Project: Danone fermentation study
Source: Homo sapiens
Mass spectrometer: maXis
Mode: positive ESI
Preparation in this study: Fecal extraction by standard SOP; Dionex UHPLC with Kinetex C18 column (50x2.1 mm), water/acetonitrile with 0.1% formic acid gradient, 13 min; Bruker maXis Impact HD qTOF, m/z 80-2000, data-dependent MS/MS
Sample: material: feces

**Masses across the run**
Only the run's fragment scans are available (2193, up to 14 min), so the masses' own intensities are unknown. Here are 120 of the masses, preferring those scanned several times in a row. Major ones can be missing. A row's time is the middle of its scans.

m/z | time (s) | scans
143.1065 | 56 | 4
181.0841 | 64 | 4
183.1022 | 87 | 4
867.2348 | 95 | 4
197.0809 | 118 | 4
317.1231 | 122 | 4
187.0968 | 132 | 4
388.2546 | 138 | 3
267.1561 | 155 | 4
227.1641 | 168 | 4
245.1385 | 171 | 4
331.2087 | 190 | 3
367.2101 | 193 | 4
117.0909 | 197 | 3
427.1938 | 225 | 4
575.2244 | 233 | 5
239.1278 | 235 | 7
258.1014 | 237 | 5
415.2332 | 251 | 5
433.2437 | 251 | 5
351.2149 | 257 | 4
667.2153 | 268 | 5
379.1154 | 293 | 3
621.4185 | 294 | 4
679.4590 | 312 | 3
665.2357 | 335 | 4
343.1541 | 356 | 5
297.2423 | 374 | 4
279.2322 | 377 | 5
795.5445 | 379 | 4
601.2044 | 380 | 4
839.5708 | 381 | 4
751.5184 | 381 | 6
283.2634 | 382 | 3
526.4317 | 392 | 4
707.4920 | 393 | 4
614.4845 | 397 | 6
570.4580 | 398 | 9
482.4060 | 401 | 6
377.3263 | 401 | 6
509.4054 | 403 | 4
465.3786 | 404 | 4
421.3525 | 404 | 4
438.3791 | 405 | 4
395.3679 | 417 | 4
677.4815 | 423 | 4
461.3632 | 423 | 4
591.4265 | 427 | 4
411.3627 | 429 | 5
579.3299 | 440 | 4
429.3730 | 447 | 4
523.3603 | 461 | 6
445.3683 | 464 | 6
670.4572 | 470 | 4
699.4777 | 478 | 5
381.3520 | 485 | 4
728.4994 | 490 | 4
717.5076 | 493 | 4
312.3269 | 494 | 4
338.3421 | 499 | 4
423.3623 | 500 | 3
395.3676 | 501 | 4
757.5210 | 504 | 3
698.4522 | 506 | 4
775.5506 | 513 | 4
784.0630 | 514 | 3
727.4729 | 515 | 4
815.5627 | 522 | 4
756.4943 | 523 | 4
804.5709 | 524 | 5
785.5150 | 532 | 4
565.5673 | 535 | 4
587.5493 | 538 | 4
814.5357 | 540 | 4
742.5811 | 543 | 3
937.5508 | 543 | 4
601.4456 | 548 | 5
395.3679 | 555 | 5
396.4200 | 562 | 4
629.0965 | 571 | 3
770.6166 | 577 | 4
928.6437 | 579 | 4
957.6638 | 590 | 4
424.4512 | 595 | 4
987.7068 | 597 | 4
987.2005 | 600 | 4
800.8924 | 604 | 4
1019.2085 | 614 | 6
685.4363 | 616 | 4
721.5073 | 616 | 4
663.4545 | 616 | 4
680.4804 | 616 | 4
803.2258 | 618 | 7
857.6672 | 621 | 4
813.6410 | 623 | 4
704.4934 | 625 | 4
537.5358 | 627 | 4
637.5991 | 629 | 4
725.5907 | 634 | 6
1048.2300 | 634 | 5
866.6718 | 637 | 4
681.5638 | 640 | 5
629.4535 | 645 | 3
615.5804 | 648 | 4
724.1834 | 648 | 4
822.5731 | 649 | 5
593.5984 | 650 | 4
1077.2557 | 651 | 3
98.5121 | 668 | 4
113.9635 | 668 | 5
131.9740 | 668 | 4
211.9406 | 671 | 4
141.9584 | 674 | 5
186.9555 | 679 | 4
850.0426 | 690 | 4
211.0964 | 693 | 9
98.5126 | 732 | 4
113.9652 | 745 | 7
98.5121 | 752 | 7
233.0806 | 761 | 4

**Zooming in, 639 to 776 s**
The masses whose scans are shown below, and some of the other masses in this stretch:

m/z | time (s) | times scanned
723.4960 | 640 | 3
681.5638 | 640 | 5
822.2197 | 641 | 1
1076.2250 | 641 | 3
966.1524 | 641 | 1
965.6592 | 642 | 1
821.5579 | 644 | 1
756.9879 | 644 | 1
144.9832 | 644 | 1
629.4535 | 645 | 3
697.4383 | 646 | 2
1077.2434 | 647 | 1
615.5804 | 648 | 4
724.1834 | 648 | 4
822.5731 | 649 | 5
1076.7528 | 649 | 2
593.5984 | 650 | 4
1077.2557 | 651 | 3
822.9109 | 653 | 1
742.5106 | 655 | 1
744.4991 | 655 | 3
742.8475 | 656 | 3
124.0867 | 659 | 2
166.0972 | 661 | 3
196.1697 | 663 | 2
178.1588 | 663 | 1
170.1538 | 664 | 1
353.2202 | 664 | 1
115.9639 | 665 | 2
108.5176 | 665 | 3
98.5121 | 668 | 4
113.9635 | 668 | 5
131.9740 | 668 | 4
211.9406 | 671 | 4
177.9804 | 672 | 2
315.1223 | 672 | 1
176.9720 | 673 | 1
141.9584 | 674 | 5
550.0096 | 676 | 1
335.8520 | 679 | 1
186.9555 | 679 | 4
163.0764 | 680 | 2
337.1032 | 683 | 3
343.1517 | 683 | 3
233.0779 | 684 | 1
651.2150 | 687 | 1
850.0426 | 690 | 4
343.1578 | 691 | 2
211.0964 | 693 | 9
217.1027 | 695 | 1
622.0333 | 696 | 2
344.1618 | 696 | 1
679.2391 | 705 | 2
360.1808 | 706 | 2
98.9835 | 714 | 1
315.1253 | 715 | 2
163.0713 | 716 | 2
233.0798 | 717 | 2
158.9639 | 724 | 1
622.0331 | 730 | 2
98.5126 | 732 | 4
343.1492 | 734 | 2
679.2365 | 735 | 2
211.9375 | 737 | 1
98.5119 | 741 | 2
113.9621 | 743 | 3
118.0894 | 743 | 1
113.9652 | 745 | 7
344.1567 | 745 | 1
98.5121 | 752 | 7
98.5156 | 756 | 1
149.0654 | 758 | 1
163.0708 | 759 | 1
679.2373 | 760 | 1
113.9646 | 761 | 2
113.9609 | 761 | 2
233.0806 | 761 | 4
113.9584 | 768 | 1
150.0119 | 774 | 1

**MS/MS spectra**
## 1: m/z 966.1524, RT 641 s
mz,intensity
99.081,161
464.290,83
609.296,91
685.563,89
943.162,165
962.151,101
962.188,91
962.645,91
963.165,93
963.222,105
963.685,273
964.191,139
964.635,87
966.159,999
Fragments with one fitting formula: 99.081 C6H11O+.

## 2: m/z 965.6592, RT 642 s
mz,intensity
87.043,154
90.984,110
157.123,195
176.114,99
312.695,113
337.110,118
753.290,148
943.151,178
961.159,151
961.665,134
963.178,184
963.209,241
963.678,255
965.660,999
Fragments with one fitting formula: 157.123 C9H17O2+, 87.043 C4H7O2+.

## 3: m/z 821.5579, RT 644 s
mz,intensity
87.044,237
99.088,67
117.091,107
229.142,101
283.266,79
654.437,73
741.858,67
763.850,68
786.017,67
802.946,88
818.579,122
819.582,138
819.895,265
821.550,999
Fragments with one fitting formula: 87.044 C4H7O2+.

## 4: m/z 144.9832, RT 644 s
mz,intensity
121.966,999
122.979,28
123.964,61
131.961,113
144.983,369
Likely inorganic or metal-containing ion. Estimated probability 0.80.

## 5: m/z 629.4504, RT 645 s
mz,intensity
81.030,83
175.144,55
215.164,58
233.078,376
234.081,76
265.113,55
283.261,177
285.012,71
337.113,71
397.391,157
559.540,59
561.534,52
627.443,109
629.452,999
Tentative composition C37H61N2O6+. A better scan would help confirm this.

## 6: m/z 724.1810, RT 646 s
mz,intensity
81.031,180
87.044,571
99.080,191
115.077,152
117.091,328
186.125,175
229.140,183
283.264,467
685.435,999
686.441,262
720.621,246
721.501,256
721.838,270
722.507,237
Fragments with one fitting formula: 117.091 C6H13O2+, 87.044 C4H7O2+.

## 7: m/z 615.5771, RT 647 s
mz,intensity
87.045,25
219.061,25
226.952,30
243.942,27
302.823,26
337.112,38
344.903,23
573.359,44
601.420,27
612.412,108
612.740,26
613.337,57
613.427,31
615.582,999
Tentative composition C38H76N2NaO2+. This ion alone may not settle the call.

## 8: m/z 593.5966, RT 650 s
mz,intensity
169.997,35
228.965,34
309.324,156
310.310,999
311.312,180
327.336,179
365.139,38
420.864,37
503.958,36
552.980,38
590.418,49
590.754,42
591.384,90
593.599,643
Tentatively CCCCCCCCCCCCCCCCCC(=O)NCCNC(=O)CCCCCCCCCCCCCCCCC or a related isomer (C38H76N2O2, [M+H]+). A better scan would help confirm this. Estimated probability 0.66.
Annotated peaks: m/z 593.599 C38H77N2O2+ precursor | m/z 327.336 C20H43N2O+ | m/z 310.310 C20H40NO+

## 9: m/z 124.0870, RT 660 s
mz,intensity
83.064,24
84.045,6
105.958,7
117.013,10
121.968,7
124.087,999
Tentative composition C6H10N3+.

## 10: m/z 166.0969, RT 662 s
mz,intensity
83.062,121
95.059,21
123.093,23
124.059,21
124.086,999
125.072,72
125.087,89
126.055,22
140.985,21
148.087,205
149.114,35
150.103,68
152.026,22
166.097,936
Likely formula C8H11N3O ([M+H]+, ion C8H12N3O+). Estimated probability 0.87.
Annotated peaks: m/z 166.097 C8H12N3O+ precursor | m/z 148.087 C8H10N3+ (H2O lost) | m/z 125.072 C6H9N2O+ (C2H3N lost) | m/z 124.086 C6H10N3+ (C2H2O lost)
Chance of each structure for C8H11N3O [M+H]+: N-(2,5-dimethylpyrimidin-4-yl)acetamide, CC(=O)Nc1nc(C)ncc1C (in silico) 0.09 | CC(=O)Nc1cnc(C)nc1C (in silico) 0.04 | CC(=O)Nc1nc(C)cnc1C (in silico) 0.04 | not listed 0.83

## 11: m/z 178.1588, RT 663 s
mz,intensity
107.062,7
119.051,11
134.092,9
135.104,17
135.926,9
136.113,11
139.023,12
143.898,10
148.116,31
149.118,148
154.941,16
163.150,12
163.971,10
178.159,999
Ion formula C12H20N+; adduct and structure open. A better scan would help confirm this.

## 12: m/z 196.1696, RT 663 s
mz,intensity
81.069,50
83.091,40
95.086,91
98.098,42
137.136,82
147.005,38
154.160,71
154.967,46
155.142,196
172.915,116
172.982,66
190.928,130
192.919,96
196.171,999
Tentative composition C12H22NO+.

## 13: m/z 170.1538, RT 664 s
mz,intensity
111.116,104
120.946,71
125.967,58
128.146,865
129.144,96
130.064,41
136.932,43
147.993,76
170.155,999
Ion formula C10H20NO+; adduct and structure open. A better scan would help confirm this.

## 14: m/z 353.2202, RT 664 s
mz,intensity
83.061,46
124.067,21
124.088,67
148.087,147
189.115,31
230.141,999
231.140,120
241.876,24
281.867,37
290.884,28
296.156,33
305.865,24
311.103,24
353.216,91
Formula candidates: C22H29N2O2+, score 0.09.

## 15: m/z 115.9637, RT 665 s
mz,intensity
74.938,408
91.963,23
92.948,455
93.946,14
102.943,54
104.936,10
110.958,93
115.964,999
Likely inorganic or metal-containing ion. Estimated probability 0.80.

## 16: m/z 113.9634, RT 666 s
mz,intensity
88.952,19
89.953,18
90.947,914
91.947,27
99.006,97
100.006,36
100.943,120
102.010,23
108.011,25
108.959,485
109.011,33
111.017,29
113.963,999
Likely inorganic or metal-containing ion. Estimated probability 0.80.

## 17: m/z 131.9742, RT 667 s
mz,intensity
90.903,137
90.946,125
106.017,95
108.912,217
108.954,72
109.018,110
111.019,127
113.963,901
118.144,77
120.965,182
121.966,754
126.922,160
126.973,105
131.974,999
Likely inorganic or metal-containing ion. Estimated probability 0.80.

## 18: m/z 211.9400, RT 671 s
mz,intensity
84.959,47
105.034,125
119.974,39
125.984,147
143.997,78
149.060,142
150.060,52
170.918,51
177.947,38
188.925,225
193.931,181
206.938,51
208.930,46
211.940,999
Likely inorganic or metal-containing ion. Estimated probability 0.65.

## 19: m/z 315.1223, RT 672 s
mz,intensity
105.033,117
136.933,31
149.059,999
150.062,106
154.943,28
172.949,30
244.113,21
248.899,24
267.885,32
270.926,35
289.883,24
Likely Diethylene glycol dibenzoate, O=C(OCCOCCOC(=O)c1ccccc1)c1ccccc1 (C18H18O5, [M+H]+). A better scan would help confirm this. Estimated probability 0.83.
Annotated peaks: m/z 149.059 C9H9O2+ (piece *CCOC(=O)c1ccccc1) | m/z 105.033 C7H5O+ benzoyl
Chance of each structure for C18H18O5 [M+H]+: Diethylene glycol dibenzoate, O=C(OCCOCCOC(=O)c1ccccc1)c1ccccc1 0.83 | not listed 0.17

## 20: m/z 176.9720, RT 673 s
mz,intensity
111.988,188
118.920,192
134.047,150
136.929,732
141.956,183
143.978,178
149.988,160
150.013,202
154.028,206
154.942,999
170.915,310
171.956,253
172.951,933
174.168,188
Likely inorganic or metal-containing ion. Estimated probability 0.65.

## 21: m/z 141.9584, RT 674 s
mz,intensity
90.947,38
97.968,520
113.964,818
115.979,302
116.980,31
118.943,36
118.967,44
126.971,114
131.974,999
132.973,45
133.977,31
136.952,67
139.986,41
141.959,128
Likely inorganic or metal-containing ion. Estimated probability 0.80.

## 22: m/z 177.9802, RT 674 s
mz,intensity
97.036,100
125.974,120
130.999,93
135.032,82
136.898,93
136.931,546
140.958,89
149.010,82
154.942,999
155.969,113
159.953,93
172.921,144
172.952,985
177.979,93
Likely inorganic or metal-containing ion. Estimated probability 0.80.

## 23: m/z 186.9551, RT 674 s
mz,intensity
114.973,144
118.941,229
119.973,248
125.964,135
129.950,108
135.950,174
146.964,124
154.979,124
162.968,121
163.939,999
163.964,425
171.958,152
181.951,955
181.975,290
Likely inorganic or metal-containing ion. Estimated probability 0.65.

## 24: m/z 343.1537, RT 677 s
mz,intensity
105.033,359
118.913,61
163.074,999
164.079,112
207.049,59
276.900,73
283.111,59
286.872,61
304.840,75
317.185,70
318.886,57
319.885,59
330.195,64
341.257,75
[M+H]+ of C20H22O5; best candidate, uncertain: Di(propylene glycol) dibenzoate, CC(COCC(C)OC(=O)c1ccccc1)OC(=O)c1ccccc1. Estimated probability 0.59. Likely class: Benzene and substituted derivatives.
Annotated peaks: m/z 163.074 C10H11O2+ (C10H12O3 lost) | m/z 105.033 C7H5O+
Chance of each structure for C20H22O5 [M+H]+: Di(propylene glycol) dibenzoate, CC(COCC(C)OC(=O)c1ccccc1)OC(=O)c1ccccc1 0.59 | 2-(2-benzoyloxypropoxy)propyl benzoate, CC(COC(=O)c1ccccc1)OCC(C)OC(=O)c1ccccc1 0.06 | 3-(3-benzoyloxypropoxy)propyl benzoate, O=C(OCCCOCCCOC(=O)c1ccccc1)c1ccccc1 0.05 | not listed 0.30

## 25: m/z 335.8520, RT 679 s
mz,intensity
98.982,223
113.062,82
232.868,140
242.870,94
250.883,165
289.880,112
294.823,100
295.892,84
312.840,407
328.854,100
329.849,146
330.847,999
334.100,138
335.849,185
Likely inorganic or metal-containing ion. Estimated probability 0.65.

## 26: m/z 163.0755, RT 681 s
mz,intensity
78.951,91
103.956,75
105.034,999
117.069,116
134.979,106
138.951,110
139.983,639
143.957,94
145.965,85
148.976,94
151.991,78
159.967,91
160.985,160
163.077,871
Precursor loses CH2O2 to 117.069. Fragments with one fitting formula: 117.069 C9H9+.

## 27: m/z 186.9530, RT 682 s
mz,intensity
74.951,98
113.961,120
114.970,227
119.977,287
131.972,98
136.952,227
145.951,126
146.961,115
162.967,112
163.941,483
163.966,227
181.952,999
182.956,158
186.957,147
Likely inorganic or metal-containing ion. Estimated probability 0.65.

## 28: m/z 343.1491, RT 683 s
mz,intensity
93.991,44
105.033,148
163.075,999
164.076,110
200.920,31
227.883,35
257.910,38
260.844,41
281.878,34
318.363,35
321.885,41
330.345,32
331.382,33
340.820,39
Tentative composition C19H23N2O2S+. A better scan would help confirm this. Estimated probability 0.71.
Annotated peaks: m/z 163.075 C10H11O2+ (C9H12N2S lost) | m/z 105.033 C7H5O+

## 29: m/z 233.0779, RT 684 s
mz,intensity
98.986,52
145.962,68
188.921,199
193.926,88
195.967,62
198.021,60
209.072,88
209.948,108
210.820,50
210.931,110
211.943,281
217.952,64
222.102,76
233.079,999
Tentative composition C11H14NaO4+. This ion alone may not settle the call.

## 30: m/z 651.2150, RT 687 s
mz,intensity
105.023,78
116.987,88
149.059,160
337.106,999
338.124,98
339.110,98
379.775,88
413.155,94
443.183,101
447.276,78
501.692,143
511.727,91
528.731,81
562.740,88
Formula candidates: C31H36N2NaO12+, score 0.09.

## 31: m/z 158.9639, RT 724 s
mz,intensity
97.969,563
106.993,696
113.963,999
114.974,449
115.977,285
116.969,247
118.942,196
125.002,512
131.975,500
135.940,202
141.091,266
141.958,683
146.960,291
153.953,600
Likely salt cluster ion. Estimated probability 0.65.

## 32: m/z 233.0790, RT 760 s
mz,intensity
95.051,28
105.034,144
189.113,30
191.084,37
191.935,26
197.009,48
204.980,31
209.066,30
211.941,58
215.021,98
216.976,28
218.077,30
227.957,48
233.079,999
Tentative composition C11H14NaO4+. A better scan would help confirm this.

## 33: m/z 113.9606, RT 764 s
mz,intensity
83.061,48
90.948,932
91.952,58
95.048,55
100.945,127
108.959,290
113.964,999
Likely inorganic or metal-containing ion. A better scan would help confirm this. Estimated probability 0.65.

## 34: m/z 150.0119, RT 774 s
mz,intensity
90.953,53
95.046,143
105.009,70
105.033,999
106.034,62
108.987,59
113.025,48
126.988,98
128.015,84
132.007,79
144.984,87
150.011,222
Formula candidates: C6H4N3S+, score 0.10.

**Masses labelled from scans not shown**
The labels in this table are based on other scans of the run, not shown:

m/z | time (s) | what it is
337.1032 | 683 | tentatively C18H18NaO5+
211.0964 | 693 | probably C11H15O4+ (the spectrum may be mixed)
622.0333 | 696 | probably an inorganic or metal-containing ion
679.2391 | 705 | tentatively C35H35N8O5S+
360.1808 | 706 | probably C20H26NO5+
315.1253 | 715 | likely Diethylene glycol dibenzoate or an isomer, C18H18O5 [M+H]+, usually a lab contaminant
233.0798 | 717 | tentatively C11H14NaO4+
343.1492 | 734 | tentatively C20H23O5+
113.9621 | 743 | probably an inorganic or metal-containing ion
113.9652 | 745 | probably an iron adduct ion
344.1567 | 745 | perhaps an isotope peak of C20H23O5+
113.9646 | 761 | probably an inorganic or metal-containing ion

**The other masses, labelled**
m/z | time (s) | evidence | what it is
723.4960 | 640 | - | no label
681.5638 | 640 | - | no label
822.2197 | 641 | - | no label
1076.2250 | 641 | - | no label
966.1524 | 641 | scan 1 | no label
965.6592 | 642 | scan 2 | no label
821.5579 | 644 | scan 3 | no label
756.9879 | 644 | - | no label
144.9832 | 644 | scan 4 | probably an inorganic or metal-containing ion
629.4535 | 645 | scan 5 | tentatively C37H61N2O6+
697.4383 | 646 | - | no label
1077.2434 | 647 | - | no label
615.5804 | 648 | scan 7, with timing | probably [M+Na]+ of the molecule that gives 593.5984 (C38H76N2O2), usually a lab contaminant
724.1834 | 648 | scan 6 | no label
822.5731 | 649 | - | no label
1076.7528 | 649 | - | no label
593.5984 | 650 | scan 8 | tentatively CCCCCCCCCCCCCCCCCC(=O)NCCNC(=O)CCCCCCCCCCCCCCCCC or an isomer, C38H76N2O2 [M+H]+, usually a lab contaminant
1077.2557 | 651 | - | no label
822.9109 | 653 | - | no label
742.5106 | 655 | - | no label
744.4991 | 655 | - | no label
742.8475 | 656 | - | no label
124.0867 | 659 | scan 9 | tentatively C6H10N3+
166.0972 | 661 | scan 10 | probably C8H11N3O [M+H]+
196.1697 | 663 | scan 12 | tentatively C12H22NO+
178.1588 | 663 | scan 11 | probably C12H20N+
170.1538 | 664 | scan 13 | probably C10H20NO+
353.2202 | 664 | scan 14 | no label
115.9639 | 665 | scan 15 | probably an inorganic or metal-containing ion
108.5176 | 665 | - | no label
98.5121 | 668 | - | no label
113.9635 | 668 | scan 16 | probably an inorganic or metal-containing ion
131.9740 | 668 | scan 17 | probably an inorganic or metal-containing ion
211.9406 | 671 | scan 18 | probably an inorganic or metal-containing ion
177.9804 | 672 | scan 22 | probably an inorganic or metal-containing ion
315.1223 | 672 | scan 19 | likely Diethylene glycol dibenzoate, C18H18O5 [M+H]+, usually a lab contaminant
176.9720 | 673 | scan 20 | probably an inorganic or metal-containing ion
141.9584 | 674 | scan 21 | probably an inorganic or metal-containing ion
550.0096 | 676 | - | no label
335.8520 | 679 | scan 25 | probably an inorganic or metal-containing ion
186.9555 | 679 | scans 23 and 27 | probably an inorganic or metal-containing ion
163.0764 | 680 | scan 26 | no label
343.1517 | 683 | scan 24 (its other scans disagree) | tentatively Di(propylene glycol) dibenzoate, C20H22O5 [M+H]+, usually a lab contaminant
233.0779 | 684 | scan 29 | tentatively C11H14NaO4+
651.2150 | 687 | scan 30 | no label
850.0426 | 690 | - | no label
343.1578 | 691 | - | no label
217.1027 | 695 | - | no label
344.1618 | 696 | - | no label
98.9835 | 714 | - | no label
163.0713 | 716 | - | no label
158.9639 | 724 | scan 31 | probably a salt cluster ion
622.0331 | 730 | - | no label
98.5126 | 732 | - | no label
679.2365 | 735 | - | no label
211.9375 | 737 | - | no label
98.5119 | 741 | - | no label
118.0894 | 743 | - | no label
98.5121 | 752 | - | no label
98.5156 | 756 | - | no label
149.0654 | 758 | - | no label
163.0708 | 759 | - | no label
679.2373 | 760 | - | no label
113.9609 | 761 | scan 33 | probably an inorganic or metal-containing ion
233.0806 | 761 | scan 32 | tentatively C11H14NaO4+
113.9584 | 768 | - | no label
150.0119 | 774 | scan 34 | no label

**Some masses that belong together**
- At 650 s, 2 masses probably come from one molecule, tentatively CCCCCCCCCCCCCCCCCC(=O)NCCNC(=O)CCCCCCCCCCCCCCCCC or an isomer (C38H76N2O2), usually a lab contaminant: 593.5984 [M+H]+ and 615.5804 [M+Na]+.